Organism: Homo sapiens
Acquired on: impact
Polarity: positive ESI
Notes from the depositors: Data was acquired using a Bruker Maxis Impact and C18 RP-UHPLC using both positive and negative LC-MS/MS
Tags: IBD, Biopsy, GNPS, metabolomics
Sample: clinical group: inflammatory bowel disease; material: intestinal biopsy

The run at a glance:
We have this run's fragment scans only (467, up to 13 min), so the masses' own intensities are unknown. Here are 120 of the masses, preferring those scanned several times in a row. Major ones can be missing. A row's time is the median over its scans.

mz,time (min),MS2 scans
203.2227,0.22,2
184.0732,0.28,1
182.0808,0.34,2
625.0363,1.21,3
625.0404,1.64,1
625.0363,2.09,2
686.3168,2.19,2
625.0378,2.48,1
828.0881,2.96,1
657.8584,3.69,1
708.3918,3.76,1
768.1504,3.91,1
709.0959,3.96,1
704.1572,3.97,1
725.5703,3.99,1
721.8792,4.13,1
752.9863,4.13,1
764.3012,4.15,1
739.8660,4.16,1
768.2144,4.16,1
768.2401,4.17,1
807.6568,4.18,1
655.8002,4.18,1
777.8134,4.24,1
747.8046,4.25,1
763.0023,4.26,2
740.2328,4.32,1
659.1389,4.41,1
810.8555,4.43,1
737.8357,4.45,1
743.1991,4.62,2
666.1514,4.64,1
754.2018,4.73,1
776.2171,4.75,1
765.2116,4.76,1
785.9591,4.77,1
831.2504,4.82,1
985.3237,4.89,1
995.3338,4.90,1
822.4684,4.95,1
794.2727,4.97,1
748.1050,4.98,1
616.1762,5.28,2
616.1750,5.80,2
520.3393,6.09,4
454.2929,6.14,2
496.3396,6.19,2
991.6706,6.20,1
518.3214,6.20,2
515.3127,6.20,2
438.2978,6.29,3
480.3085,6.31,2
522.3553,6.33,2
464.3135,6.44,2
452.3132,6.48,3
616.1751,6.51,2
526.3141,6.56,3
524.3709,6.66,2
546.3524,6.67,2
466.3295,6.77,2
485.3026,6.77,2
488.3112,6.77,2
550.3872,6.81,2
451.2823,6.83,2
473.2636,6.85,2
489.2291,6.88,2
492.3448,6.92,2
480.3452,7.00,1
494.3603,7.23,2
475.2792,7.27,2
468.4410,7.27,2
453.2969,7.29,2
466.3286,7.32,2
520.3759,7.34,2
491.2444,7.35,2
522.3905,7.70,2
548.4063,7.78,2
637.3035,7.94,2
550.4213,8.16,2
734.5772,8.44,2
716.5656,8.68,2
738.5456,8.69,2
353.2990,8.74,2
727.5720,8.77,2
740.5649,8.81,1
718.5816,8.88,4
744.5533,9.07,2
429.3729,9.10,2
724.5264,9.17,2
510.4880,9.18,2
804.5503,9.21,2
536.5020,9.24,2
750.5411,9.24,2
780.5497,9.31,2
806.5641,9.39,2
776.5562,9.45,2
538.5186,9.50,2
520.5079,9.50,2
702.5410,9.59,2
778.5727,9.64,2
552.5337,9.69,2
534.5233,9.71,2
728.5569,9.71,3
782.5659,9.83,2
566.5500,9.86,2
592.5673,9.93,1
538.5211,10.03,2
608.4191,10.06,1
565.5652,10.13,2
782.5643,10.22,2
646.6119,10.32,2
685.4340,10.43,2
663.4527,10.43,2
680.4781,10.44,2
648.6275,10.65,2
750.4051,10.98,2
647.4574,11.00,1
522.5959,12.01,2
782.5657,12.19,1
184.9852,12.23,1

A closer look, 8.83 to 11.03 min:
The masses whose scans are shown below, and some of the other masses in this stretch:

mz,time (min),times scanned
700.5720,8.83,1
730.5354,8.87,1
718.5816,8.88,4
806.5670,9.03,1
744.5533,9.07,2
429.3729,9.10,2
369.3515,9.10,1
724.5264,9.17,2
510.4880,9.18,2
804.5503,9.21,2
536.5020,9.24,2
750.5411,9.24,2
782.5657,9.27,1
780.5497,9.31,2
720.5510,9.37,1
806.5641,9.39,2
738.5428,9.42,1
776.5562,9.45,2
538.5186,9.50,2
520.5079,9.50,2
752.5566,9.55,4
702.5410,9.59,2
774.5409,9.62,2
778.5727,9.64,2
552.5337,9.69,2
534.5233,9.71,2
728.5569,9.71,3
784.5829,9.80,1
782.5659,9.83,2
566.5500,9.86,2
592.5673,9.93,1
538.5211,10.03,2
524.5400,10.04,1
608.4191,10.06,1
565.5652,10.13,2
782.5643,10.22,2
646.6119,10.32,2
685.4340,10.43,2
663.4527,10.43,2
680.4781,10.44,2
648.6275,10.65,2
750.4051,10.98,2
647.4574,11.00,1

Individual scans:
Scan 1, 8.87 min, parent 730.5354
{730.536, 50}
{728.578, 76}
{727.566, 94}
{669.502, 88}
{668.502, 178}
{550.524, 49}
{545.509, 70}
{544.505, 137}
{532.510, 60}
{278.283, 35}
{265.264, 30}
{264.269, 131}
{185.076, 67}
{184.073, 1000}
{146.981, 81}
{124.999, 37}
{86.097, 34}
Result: Ion C40H77NO8P+, likely [M+H]+ of C40H76NO8P; structure open. Likely class: Glycerophospholipids.
Annotated peaks:
184.073 = C5H15NO4P+
264.269 = C18H34N+
532.510 = C35H66NO2+
668.502 = C38H71NO6P+ loss of C2H6O2
730.536 = C40H77NO8P+ (precursor)

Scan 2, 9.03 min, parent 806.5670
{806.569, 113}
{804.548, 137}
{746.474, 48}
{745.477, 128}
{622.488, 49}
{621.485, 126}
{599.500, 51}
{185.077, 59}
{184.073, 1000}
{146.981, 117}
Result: Ion C46H81NO8P+, likely [M+H]+ of C46H80NO8P; structure open. Likely class: Glycerophospholipids.
Annotated peaks:
184.073 = C5H15NO4P+
599.500 = C39H67O4+
806.569 = C46H81NO8P+ (precursor)

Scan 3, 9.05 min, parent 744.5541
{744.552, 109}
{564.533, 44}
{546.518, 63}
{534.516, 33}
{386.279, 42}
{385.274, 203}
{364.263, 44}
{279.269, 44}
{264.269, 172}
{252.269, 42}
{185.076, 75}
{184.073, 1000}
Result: The ion is C41H79NO8P+. Likely class: Glycerophospholipids.
Annotated peaks:
184.073 = C5H15NO4P+
252.269 = C17H34N+
264.269 = C18H34N+
279.269 = C19H35O+
364.263 = C25H34NO+
385.274 = C25H37O3+
564.533 = C36H70NO3+
744.552 = C41H79NO8P+ (precursor)

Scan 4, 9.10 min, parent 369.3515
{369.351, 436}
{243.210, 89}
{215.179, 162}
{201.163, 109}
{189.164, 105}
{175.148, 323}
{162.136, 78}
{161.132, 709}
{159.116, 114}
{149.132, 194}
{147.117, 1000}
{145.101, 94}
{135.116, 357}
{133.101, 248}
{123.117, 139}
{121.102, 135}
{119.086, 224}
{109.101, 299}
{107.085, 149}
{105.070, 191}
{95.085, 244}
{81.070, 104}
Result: The ion is C27H45+. Likely class: Steroids and steroid derivatives.
Annotated peaks:
81.070 = C6H9+
95.085 = C7H11+
105.070 = C8H9+
107.085 = C8H11+
109.101 = C8H13+
119.086 = C9H11+
121.102 = C9H13+
123.117 = C9H15+
133.101 = C10H13+
135.116 = C10H15+
145.101 = C11H13+
147.117 = C11H15+
149.132 = C11H17+
159.116 = C12H15+
161.132 = C12H17+
175.148 = C13H19+
189.164 = C14H21+
201.163 = C15H21+
215.179 = C16H23+
243.210 = C18H27+
369.351 = C27H45+ (precursor)

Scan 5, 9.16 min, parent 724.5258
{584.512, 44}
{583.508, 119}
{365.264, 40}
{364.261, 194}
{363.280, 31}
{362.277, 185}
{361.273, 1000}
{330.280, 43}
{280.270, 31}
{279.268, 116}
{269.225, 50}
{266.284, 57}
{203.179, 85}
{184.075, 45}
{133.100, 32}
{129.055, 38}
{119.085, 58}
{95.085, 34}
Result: Ion C41H75NO7P+, likely [M+H]+ of C41H74NO7P; structure open. Likely class: Glycerophospholipids.
Annotated peaks:
119.085 = C9H11+
203.179 = C15H23+
266.284 = C18H36N+
279.268 = C19H35O+
330.280 = C22H36NO+
361.273 = C23H37O3+
364.261 = C18H39NO4P+
583.508 = C39H67O3+

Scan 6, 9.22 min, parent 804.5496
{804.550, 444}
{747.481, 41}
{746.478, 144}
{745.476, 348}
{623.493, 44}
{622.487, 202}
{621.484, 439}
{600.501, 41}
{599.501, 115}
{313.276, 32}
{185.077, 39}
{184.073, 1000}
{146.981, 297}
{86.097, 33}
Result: The ion is C44H80NNaO8P+. Likely class: Glycerophospholipids.
Annotated peaks:
146.981 = C2H5NaO4P+
745.476 = C41H71NaO8P+ loss of C3H9N
804.550 = C44H80NNaO8P+ (precursor)

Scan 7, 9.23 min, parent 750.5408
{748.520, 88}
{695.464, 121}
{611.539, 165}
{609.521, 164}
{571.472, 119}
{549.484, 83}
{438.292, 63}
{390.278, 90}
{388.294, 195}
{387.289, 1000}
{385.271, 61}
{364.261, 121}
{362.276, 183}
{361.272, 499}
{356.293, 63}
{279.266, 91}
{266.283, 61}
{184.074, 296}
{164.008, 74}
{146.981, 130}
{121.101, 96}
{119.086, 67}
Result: The ion is C43H77NO7P+. Likely class: Glycerophospholipids.
Annotated peaks:
119.086 = C9H11+
121.101 = C9H13+
184.074 = C5H15NO4P+
266.283 = C18H36N+
356.293 = C24H38NO+
361.272 = C23H37O3+
385.271 = C18H42O6P+
387.289 = C25H39O3+
549.484 = C35H65O4+
571.472 = C37H63O4+
611.539 = C41H71O3+

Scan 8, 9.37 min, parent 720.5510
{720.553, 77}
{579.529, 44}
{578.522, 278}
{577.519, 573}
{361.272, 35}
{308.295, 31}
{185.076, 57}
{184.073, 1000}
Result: Lipid: PC 31:0 (C39H78NO8P, [M+H]+).
Annotated peaks:
184.073 = C5H15NO4P+
577.519 = C37H69O4+
720.553 = C39H79NO8P+ (precursor)

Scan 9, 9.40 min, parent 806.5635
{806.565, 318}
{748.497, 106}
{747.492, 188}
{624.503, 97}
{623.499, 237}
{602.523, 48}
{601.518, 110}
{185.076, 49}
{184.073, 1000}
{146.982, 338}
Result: Ion C46H81NO8P+, likely [M+H]+ of C46H80NO8P; structure open.
Annotated peaks:
184.073 = C5H15NO4P+
601.518 = C39H69O4+
623.499 = C34H72O7P+
747.492 = C43H72O8P+ loss of C3H9N
806.565 = C46H81NO8P+ (precursor)

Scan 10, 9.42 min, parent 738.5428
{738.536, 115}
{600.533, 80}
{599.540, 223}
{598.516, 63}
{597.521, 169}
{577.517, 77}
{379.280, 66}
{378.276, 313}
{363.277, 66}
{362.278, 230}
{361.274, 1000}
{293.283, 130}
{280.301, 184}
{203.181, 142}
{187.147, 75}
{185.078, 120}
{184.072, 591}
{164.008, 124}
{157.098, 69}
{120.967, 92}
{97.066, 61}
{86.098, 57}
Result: The ion is C42H77NO7P+. Likely class: Glycerophospholipids.
Annotated peaks:
187.147 = C14H19+
293.283 = C20H37O+
361.274 = C23H37O3+
378.276 = C19H41NO4P+
577.517 = C37H69O4+
597.521 = C40H69O3+
599.540 = C40H71O3+
600.533 = C39H70NO3+
738.536 = C42H77NO7P+ (precursor)

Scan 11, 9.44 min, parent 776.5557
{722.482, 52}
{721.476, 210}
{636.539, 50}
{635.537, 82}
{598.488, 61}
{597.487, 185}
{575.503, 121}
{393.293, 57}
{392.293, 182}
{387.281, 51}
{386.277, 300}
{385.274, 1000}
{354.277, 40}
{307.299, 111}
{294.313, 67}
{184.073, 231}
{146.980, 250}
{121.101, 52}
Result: The ion is C45H79NO7P+. Likely class: Glycerophospholipids.
Annotated peaks:
121.101 = C9H13+
184.073 = C5H15NO4P+
307.299 = C21H39O+
385.274 = C25H37O3+
575.503 = C37H67O4+

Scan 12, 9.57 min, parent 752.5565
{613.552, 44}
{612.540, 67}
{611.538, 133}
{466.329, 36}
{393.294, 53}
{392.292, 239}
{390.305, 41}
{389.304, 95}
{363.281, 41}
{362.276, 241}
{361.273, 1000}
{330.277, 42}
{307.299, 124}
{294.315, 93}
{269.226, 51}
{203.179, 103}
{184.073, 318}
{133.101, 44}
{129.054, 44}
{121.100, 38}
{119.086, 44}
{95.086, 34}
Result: The ion is C43H79NO7P+. Likely class: Glycerophospholipids.
Annotated peaks:
119.086 = C9H11+
129.054 = C6H9O3+
133.101 = C10H13+
184.073 = C5H15NO4P+
203.179 = C15H23+
269.226 = C20H29+
294.315 = C20H40N+
307.299 = C21H39O+
330.277 = C22H36NO+
361.273 = C23H37O3+
389.304 = C25H41O3+
611.538 = C41H71O3+
613.552 = C41H73O3+

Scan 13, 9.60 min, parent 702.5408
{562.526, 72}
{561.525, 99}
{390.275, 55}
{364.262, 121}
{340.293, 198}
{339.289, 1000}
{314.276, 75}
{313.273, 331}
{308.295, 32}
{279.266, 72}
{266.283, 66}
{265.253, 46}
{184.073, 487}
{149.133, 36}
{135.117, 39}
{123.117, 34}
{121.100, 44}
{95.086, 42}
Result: The ion is C39H77NO7P+. Likely class: Glycerophospholipids.
Annotated peaks:
95.086 = C7H11+
184.073 = C5H15NO4P+
265.253 = C18H33O+
266.283 = C18H36N+
313.273 = C19H37O3+
339.289 = C21H39O3+
390.275 = C20H41NO4P+
561.525 = C37H69O3+

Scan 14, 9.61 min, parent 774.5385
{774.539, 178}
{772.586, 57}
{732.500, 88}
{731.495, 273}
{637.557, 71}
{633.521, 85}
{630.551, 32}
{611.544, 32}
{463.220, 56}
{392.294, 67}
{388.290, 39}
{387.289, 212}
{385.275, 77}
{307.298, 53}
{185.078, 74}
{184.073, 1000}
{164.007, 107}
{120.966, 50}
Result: The ion is C43H78NNaO7P+. Likely class: Glycerophospholipids. Another ion of the same compound would help confirm this.
Annotated peaks:
164.007 = C2H8NNaO4P+
385.275 = C25H37O3+
387.289 = C25H39O3+
463.220 = C23H37NaO6P+
731.495 = C41H73NaO7P+ loss of C2H5N
774.539 = C43H78NNaO7P+ (precursor)

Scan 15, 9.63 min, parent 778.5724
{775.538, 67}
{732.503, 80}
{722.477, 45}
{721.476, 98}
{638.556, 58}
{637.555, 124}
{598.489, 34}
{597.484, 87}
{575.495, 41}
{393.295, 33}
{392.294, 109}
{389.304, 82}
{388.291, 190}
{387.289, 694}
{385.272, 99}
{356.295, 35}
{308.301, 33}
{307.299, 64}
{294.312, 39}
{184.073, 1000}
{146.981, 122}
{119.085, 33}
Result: The ion is C45H81NO7P+. Likely class: Glycerophospholipids.
Annotated peaks:
184.073 = C5H15NO4P+
307.299 = C21H39O+
387.289 = C25H39O3+
389.304 = C25H41O3+
597.484 = C32H70O7P+
637.555 = C43H73O3+

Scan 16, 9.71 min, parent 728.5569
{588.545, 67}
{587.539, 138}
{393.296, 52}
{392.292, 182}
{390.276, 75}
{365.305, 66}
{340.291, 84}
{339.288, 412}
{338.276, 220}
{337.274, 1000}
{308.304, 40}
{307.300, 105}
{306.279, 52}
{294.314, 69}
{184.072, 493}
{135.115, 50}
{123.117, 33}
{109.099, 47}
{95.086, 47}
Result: The ion is C41H79NO7P+. Likely class: Glycerophospholipids.
Annotated peaks:
95.086 = C7H11+
184.072 = C5H15NO4P+
294.314 = C20H40N+
306.279 = C20H36NO+
307.300 = C21H39O+
337.274 = C21H37O3+
339.288 = C21H39O3+
365.305 = C23H41O3+
390.276 = C20H41NO4P+
587.539 = C39H71O3+

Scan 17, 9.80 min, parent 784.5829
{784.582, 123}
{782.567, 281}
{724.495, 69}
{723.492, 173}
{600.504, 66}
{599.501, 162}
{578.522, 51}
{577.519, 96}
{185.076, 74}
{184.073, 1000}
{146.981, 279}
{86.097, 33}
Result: Ion C44H83NO8P+, likely [M+H]+ of C44H82NO8P; structure open. Likely class: Glycerophospholipids.
Annotated peaks:
184.073 = C5H15NO4P+
577.519 = C37H69O4+
599.501 = C39H67O4+
784.582 = C44H83NO8P+ (precursor)

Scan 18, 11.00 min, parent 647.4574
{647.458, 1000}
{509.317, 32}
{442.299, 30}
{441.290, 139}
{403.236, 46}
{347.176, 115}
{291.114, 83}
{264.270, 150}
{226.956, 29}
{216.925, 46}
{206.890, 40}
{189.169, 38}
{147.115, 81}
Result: The ion is C42H64O3P+. This scan alone may not settle the call.

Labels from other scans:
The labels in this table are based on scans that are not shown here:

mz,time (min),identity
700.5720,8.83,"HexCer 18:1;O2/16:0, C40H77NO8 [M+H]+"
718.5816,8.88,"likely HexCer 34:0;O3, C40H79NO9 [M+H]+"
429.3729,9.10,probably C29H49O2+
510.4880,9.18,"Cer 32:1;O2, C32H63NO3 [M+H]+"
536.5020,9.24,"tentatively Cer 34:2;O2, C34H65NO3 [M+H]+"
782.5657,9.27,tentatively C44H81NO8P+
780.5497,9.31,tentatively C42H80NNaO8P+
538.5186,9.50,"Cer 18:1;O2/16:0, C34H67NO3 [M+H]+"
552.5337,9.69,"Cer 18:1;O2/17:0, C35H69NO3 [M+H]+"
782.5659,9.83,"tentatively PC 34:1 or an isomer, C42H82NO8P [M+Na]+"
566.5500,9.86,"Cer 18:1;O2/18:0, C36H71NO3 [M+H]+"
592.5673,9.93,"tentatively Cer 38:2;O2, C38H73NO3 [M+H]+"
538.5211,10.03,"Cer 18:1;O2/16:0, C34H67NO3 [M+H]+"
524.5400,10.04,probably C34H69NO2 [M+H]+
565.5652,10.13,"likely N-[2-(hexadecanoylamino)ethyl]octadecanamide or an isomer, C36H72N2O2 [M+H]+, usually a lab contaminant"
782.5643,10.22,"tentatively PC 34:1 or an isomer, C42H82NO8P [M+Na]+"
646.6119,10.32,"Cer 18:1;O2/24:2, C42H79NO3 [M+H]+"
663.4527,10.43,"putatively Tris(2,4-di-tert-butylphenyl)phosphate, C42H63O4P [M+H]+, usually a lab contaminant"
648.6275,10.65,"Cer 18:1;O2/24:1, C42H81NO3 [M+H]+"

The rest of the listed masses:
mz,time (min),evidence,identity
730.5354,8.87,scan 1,probably C40H76NO8P [M+H]+
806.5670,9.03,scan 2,probably C46H80NO8P [M+H]+
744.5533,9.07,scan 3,C41H79NO8P+
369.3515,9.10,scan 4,C27H45+
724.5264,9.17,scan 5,probably C41H74NO7P [M+H]+
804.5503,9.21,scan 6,C44H80NNaO8P+
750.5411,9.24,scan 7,C43H77NO7P+
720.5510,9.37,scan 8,"PC 31:0, C39H78NO8P [M+H]+"
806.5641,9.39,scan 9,probably C46H80NO8P [M+H]+
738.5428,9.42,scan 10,C42H77NO7P+
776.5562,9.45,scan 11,C45H79NO7P+
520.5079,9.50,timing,probably [M+H-H2O]+ of the molecule that gives 538.5186 (Cer 18:1;O2/16:0)
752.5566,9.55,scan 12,C43H79NO7P+
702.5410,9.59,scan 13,C39H77NO7P+
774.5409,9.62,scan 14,probably C43H78NNaO7P+
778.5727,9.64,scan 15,C45H81NO7P+
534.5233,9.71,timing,probably [M+H-H2O]+ of the molecule that gives 552.5337 (Cer 18:1;O2/17:0)
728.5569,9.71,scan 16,C41H79NO7P+
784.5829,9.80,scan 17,probably C44H82NO8P [M+H]+
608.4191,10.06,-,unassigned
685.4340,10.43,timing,"probably [M+Na]+ of the molecule that gives 663.4527 (putatively Tris(2,4-di-tert-butylphenyl)phosphate), usually a lab contaminant"
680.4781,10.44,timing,"probably [M+NH4]+ of the molecule that gives 663.4527 (putatively Tris(2,4-di-tert-butylphenyl)phosphate), usually a lab contaminant"
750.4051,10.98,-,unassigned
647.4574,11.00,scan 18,probably C42H64O3P+

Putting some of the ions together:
- At 9.50 min, 2 masses probably come from one molecule, Cer 18:1;O2/16:0 (C34H67NO3): 538.5186 [M+H]+ and 520.5079 [M+H-H2O]+.
- At 9.69 min, 2 masses probably come from one molecule, Cer 18:1;O2/17:0 (C35H69NO3): 552.5337 [M+H]+ and 534.5233 [M+H-H2O]+.
- At 10.43 min, 3 masses probably come from one molecule, putatively Tris(2,4-di-tert-butylphenyl)phosphate (C42H63O4P), usually a lab contaminant: 663.4527 [M+H]+, 685.4340 [M+Na]+ and 680.4781 [M+NH4]+.